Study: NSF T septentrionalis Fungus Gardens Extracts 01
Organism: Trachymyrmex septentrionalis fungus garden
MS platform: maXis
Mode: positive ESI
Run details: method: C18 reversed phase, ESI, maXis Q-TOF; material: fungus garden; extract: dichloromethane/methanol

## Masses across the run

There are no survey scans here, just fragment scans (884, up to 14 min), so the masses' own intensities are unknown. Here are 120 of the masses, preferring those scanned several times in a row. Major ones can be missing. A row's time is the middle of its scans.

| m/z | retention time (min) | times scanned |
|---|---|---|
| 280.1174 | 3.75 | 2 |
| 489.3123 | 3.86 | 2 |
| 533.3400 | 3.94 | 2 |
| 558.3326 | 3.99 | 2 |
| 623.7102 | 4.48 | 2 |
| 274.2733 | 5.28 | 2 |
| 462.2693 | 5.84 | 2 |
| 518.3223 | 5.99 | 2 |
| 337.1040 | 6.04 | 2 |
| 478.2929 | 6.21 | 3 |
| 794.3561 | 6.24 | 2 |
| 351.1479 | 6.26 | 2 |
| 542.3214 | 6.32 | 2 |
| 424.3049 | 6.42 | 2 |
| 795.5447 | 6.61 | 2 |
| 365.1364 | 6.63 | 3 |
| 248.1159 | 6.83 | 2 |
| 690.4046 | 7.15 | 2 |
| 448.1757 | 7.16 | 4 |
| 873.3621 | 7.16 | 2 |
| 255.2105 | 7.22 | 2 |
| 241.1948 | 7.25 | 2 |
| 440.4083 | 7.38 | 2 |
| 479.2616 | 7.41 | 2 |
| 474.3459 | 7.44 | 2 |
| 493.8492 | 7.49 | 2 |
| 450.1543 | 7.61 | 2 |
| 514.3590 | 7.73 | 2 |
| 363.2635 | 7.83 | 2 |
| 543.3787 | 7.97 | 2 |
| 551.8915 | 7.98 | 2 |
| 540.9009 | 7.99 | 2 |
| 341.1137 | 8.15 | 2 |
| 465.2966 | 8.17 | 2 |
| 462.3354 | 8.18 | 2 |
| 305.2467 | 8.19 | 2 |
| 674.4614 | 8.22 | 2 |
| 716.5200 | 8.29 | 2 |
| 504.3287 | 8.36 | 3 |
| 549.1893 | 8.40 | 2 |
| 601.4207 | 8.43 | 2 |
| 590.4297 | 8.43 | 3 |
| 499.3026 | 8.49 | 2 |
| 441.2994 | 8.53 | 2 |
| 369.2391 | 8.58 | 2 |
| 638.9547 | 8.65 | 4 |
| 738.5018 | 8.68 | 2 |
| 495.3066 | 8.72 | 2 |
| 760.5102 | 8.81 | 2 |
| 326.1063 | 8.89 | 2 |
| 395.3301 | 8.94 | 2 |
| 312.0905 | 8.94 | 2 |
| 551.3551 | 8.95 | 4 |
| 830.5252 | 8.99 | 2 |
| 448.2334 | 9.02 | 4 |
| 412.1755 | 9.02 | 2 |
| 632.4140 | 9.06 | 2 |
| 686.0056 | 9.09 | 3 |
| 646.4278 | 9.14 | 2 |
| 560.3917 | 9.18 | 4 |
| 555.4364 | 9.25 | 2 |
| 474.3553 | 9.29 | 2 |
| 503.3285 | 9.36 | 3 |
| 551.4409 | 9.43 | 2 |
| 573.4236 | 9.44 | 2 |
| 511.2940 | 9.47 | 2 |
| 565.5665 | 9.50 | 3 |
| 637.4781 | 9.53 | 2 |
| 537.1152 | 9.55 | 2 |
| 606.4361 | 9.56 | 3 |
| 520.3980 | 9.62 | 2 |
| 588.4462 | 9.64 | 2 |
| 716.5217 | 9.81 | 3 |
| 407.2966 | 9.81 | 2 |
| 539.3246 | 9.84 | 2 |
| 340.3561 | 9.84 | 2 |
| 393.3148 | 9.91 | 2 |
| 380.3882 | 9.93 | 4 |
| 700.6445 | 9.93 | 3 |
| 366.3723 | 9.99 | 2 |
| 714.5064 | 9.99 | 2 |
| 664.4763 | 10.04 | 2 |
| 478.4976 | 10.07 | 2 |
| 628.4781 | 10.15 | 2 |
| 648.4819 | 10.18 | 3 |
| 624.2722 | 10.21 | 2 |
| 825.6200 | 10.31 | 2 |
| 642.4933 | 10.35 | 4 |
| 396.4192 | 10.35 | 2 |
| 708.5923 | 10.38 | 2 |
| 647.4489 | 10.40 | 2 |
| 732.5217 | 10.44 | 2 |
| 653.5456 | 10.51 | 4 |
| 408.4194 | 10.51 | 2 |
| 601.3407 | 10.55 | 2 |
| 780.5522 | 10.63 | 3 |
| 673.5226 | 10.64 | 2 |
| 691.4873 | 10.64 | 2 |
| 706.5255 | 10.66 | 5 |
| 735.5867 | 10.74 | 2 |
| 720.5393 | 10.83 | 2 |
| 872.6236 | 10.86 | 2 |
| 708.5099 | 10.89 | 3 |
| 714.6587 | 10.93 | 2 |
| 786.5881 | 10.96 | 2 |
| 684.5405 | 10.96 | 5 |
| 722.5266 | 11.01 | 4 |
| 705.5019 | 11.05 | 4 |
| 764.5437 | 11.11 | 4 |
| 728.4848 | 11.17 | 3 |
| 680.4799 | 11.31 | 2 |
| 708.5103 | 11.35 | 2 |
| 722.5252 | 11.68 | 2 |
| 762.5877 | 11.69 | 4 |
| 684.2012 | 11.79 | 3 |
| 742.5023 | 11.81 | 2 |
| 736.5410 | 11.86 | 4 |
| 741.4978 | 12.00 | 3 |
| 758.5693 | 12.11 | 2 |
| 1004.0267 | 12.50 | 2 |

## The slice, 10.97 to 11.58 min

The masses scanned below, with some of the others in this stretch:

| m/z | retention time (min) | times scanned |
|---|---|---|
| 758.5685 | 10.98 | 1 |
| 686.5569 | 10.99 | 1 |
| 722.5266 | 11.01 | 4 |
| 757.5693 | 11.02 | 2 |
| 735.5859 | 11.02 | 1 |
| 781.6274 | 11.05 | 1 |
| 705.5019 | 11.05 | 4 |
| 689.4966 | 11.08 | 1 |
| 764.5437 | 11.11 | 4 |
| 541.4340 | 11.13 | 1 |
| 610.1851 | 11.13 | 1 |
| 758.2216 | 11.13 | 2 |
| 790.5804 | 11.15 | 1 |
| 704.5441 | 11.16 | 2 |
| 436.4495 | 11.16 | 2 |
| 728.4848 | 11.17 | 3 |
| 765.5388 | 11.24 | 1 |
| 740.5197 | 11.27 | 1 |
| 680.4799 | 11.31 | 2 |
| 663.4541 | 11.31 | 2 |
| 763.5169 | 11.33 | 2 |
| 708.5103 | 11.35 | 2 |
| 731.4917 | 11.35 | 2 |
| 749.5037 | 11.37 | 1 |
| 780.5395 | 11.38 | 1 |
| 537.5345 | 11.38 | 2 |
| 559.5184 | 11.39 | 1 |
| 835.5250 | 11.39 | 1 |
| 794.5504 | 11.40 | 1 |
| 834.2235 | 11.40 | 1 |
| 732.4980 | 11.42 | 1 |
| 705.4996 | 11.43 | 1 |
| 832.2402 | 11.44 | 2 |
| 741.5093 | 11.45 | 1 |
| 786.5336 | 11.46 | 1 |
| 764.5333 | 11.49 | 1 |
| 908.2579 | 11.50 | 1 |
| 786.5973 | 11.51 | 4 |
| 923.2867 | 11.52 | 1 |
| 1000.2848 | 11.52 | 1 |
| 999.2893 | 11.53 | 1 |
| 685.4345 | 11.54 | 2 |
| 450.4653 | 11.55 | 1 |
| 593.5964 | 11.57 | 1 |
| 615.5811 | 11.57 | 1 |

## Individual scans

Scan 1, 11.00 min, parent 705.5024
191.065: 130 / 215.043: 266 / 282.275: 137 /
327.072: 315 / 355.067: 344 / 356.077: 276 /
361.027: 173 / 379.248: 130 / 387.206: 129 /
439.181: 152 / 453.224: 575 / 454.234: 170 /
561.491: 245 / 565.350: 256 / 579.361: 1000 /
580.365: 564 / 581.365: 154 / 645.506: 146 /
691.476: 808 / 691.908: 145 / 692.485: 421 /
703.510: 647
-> Ion formula probably C45H70O4P+. A better scan would help confirm this.

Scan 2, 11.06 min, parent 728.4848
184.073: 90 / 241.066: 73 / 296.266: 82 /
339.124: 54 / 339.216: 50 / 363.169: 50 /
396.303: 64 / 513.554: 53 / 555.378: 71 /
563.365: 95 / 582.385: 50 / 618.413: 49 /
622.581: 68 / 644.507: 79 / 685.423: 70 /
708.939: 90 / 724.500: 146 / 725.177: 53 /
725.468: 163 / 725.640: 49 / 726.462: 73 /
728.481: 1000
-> Ion formula probably C39H71NO9P+.

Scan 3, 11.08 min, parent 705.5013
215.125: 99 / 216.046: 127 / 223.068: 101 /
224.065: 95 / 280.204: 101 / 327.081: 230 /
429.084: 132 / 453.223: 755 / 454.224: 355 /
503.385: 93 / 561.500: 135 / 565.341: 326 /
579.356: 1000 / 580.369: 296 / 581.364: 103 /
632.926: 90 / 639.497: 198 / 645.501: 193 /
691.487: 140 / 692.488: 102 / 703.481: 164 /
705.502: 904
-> Ion formula probably C45H70O4P+. A better scan would help confirm this.

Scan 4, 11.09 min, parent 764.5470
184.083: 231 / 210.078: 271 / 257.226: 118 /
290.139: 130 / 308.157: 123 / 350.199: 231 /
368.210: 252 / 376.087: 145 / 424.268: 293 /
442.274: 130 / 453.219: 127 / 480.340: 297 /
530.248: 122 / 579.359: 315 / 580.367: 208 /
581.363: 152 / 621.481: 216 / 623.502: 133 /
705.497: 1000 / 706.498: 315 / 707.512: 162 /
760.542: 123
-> Ion formula probably C40H79NO10P+. A better scan would help confirm this.

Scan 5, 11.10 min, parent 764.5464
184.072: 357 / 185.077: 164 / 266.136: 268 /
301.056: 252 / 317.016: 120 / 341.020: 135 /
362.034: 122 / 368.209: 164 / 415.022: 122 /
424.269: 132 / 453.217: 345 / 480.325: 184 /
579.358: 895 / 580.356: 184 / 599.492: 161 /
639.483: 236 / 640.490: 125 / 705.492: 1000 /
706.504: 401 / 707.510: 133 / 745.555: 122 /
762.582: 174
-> Ion formula probably C40H79NO10P+. A better scan would help confirm this.

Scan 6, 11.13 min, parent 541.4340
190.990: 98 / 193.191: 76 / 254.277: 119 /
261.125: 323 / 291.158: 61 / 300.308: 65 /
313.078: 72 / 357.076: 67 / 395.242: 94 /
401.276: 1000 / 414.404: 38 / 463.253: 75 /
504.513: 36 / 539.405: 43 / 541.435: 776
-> Ion formula probably C30H63NaO4P+. A better scan would help confirm this.

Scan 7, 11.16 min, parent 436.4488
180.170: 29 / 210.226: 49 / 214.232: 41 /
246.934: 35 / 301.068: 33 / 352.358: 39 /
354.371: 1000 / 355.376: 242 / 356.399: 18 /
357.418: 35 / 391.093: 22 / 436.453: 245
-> Ion formula C29H58NO+; adduct and structure open. A better scan would help confirm this.

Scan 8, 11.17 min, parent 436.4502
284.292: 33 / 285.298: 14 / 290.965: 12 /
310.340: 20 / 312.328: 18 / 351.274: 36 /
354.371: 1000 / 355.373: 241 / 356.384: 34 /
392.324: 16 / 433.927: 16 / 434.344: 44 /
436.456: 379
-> Ion formula C29H58NO+; adduct and structure open. A better scan would help confirm this.

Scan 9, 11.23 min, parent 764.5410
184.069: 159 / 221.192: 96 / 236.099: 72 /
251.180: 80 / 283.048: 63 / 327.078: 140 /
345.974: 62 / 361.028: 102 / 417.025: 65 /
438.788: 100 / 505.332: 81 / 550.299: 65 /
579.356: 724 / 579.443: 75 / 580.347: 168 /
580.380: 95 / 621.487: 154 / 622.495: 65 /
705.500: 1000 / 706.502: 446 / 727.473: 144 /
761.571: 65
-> Ion formula probably C40H79NO10P+. A better scan would help confirm this.

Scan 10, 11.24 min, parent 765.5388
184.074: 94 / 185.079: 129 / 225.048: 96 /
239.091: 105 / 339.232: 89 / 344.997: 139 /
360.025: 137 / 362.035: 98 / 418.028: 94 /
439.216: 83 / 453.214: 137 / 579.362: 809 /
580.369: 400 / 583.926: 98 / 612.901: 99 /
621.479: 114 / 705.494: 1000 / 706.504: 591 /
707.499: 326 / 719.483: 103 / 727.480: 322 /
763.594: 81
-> A weak lead: PS 33:1, C39H74NO10P, [M+NH4]+.

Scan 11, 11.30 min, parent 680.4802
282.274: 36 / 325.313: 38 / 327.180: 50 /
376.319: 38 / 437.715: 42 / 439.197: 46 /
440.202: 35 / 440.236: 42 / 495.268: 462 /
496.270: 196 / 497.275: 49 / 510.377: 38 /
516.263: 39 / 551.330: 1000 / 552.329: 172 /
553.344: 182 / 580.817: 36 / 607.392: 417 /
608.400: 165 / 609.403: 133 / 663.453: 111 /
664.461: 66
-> [M+NH4]+ of C42H63O4P, probably Tris(2,4-di-tert-butylphenyl)phosphate, CC(C)(C)c1ccc(OP(=O)(Oc2ccc(C(C)(C)C)cc2C(C)(C)C)Oc2ccc(C(C)(C)C)cc2C(C)(C)C)c(C(C)(C)C)c1. Class: Organic phosphoric acids and derivatives.
Assigned peaks:
663.453: C42H64O4P+
609.403: C38H58O4P+
608.400: C38H57O4P+•
607.392: C38H56O4P+
553.344: C34H50O4P+
551.330: C34H48O4P+
495.268: C30H40O4P+
440.236: C26H35NO3P+
Structure candidates for C42H63O4P [M+NH4]+, most likely first:
0.77 Tris(2,4-di-tert-butylphenyl)phosphate, CC(C)(C)c1ccc(OP(=O)(Oc2ccc(C(C)(C)C)cc2C(C)(C)C)Oc2ccc(C(C)(C)C)cc2C(C)(C)C)c(C(C)(C)C)c1
0.23 not listed

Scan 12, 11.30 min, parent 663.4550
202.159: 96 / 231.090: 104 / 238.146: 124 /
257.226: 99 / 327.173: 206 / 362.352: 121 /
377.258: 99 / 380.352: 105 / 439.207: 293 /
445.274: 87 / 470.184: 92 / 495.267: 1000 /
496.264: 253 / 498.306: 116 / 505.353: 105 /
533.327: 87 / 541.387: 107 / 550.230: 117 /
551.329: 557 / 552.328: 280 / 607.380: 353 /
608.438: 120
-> Comes out with scan 11, and the two masses fit one molecule, C42H63O4P, as [M+NH4]+ there and [M+H]+ here. That would make the ion C42H64O4P+.

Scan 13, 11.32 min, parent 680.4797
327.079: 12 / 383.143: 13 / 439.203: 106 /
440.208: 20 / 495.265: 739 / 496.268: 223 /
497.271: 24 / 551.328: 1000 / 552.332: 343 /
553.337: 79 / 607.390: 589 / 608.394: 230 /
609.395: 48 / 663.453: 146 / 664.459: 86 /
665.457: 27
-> [M+NH4]+ of C42H63O4P, probably Tris(2,4-di-tert-butylphenyl)phosphate, CC(C)(C)c1ccc(OP(=O)(Oc2ccc(C(C)(C)C)cc2C(C)(C)C)Oc2ccc(C(C)(C)C)cc2C(C)(C)C)c(C(C)(C)C)c1. Class: Organic phosphoric acids and derivatives.
Assigned peaks:
663.453: C42H64O4P+
607.390: C38H56O4P+
551.328: C34H48O4P+
495.265: C30H40O4P+
439.203: C26H32O4P+
Structure candidates for C42H63O4P [M+NH4]+, most likely first:
0.80 Tris(2,4-di-tert-butylphenyl)phosphate, CC(C)(C)c1ccc(OP(=O)(Oc2ccc(C(C)(C)C)cc2C(C)(C)C)Oc2ccc(C(C)(C)C)cc2C(C)(C)C)c(C(C)(C)C)c1
0.20 not listed

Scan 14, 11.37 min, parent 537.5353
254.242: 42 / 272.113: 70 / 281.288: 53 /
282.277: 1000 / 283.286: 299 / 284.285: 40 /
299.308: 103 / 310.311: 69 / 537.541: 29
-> Likely formula C34H68N2O2 ([M+H]+, ion C34H69N2O2+).

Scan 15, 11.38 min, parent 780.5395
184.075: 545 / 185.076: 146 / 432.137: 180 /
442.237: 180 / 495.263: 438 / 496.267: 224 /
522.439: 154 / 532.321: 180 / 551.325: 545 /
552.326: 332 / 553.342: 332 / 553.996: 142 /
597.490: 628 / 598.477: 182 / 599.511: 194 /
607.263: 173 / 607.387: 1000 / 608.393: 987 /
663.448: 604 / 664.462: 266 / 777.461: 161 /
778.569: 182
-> No formula scored well. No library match.

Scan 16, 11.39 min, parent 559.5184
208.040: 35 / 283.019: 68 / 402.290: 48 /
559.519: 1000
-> Appears at about the same time as scan 14, and the two masses fit one molecule, C34H68N2O2, as [M+H]+ there and [M+Na]+ here. The ion is then C34H68N2NaO2+.

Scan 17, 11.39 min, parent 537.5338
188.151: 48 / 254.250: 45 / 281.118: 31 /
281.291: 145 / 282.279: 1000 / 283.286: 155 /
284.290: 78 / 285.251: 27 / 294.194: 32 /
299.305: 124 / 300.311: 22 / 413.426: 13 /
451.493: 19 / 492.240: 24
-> [M+H]+ of C34H68N2O2; a weak lead is N-[2-(hexadecanoylamino)ethyl]hexadecanamide, CCCCCCCCCCCCCCCC(=O)NCCNC(=O)CCCCCCCCCCCCCCC or something close to it. Class: Fatty Acyls.
Assigned peaks:
299.305: C18H39N2O+
282.279: C18H36NO+

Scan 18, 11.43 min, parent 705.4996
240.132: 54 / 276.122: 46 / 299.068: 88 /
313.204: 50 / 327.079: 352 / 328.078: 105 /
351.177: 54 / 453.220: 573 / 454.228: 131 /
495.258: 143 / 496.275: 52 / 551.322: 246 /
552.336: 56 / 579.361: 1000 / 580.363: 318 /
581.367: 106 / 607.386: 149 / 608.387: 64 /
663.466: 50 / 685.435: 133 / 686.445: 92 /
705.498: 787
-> Ion formula probably C45H70O4P+.
Assigned peaks:
705.498: precursor
579.361: C36H52O4P+
454.228: C27H35O4P+•
453.220: C27H34O4P+
Structure candidates for C45H69O4P [M+H]+, most likely first:
0.18 tris(2-nonylphenyl) phosphate, CCCCCCCCCc1ccccc1OP(=O)(Oc1ccccc1CCCCCCCCC)Oc1ccccc1CCCCCCCCC
0.03 tris(4-nonylphenyl) phosphate, CCCCCCCCCc1ccc(OP(=O)(Oc2ccc(CCCCCCCCC)cc2)Oc2ccc(CCCCCCCCC)cc2)cc1
0.79 not listed

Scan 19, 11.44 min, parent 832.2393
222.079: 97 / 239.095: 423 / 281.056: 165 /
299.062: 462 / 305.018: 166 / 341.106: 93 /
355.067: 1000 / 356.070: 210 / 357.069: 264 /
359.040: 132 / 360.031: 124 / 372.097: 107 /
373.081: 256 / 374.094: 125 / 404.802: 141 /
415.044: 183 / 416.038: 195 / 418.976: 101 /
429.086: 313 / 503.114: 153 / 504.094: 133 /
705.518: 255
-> Reads as siloxane background ion. A better scan would help confirm this.

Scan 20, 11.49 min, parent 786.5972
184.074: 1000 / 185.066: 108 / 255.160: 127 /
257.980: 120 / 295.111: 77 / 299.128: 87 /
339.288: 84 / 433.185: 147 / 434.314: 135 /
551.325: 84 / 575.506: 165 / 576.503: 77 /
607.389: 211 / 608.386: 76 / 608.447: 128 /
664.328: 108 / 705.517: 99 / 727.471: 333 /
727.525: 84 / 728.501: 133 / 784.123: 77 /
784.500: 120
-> Ion formula probably C44H85NO8P+.

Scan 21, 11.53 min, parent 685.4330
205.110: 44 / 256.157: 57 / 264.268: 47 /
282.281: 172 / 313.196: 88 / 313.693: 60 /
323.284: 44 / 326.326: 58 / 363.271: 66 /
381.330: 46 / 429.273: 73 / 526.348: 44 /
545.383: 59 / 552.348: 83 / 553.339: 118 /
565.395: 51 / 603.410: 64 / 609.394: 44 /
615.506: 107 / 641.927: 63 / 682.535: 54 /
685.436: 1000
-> Ion formula probably C42H63NaO4P+. A better scan would help confirm this.

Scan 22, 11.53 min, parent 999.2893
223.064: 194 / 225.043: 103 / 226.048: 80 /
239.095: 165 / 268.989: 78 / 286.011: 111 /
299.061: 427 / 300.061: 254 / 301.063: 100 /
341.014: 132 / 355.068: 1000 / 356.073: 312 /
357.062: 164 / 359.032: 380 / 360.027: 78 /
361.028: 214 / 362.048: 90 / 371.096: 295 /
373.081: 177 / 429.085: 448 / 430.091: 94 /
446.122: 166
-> Reads as siloxane background ion.

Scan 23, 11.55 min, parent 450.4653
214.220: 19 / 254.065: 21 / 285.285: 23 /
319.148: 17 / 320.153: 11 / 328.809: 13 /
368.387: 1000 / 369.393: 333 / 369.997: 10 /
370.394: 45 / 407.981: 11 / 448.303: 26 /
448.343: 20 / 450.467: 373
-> Ion formula probably C30H60NO+. A better scan would help confirm this.
Assigned peaks:
450.467: precursor
368.387: C24H50NO+

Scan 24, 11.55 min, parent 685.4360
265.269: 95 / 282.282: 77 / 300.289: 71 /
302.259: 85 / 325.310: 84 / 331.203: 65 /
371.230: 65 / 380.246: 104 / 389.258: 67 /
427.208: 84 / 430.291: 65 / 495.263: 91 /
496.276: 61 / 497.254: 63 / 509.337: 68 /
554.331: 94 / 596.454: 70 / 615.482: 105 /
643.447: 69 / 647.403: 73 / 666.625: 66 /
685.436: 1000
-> Ion formula C42H63NaO4P+; adduct and structure open. This ion alone may not settle the call.

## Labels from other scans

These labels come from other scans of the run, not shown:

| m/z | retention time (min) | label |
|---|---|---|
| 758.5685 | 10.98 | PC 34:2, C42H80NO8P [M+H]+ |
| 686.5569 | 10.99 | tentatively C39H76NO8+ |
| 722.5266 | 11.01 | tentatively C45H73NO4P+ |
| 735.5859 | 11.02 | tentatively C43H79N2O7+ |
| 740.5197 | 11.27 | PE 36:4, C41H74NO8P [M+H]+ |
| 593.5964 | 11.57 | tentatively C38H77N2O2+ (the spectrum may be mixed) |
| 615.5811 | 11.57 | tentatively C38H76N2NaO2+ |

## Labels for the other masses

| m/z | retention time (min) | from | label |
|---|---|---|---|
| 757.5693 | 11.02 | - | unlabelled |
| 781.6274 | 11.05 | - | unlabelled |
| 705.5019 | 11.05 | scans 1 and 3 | tentatively C45H70O4P+ |
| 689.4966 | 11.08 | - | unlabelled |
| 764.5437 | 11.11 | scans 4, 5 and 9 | tentatively C40H79NO10P+ |
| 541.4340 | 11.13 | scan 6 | tentatively C30H63NaO4P+ |
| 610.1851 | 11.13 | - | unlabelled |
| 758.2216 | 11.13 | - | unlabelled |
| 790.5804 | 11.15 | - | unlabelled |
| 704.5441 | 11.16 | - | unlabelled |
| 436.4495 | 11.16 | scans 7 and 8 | probably C29H58NO+ |
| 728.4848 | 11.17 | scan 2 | tentatively C39H71NO9P+ |
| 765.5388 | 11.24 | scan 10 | tentatively PS 33:1, C39H74NO10P [M+NH4]+ |
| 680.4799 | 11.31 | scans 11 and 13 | likely Tris(2,4-di-tert-butylphenyl)phosphate, C42H63O4P [M+NH4]+, usually a lab contaminant |
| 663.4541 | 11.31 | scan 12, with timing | probably [M+H]+ of the molecule that gives 680.4799 (likely Tris(2,4-di-tert-butylphenyl)phosphate), usually a lab contaminant |
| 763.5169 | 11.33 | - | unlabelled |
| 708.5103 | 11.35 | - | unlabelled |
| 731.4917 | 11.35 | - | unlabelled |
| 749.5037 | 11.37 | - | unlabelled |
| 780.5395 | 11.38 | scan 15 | unlabelled |
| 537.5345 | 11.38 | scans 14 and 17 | tentatively N-[2-(hexadecanoylamino)ethyl]hexadecanamide or an isomer, C34H68N2O2 [M+H]+, usually a lab contaminant |
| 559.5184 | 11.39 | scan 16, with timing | probably [M+Na]+ of the molecule that gives 537.5345 (tentatively N-[2-(hexadecanoylamino)ethyl]hexadecanamide or an isomer), usually a lab contaminant |
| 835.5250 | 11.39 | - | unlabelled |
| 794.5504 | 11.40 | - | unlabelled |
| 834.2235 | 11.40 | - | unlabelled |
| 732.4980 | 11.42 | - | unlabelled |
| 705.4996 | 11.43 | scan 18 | tentatively C45H70O4P+ |
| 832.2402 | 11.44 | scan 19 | probably a siloxane background ion |
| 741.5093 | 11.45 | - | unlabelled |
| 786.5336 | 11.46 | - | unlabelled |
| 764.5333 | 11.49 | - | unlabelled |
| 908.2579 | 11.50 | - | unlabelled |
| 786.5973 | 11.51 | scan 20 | tentatively C44H85NO8P+ |
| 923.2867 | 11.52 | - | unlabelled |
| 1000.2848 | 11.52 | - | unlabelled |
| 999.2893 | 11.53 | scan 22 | probably a siloxane background ion |
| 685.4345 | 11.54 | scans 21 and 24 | tentatively C42H63NaO4P+ |
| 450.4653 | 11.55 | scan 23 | tentatively C30H60NO+ |

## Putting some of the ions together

- At 11.31 min, 2 masses probably come from one molecule, likely Tris(2,4-di-tert-butylphenyl)phosphate (C42H63O4P), usually a lab contaminant: 680.4799 [M+NH4]+ and 663.4541 [M+H]+.
- At 11.38 min, 2 masses probably come from one molecule, tentatively N-[2-(hexadecanoylamino)ethyl]hexadecanamide or an isomer (C34H68N2O2), usually a lab contaminant: 537.5345 [M+H]+ and 559.5184 [M+Na]+.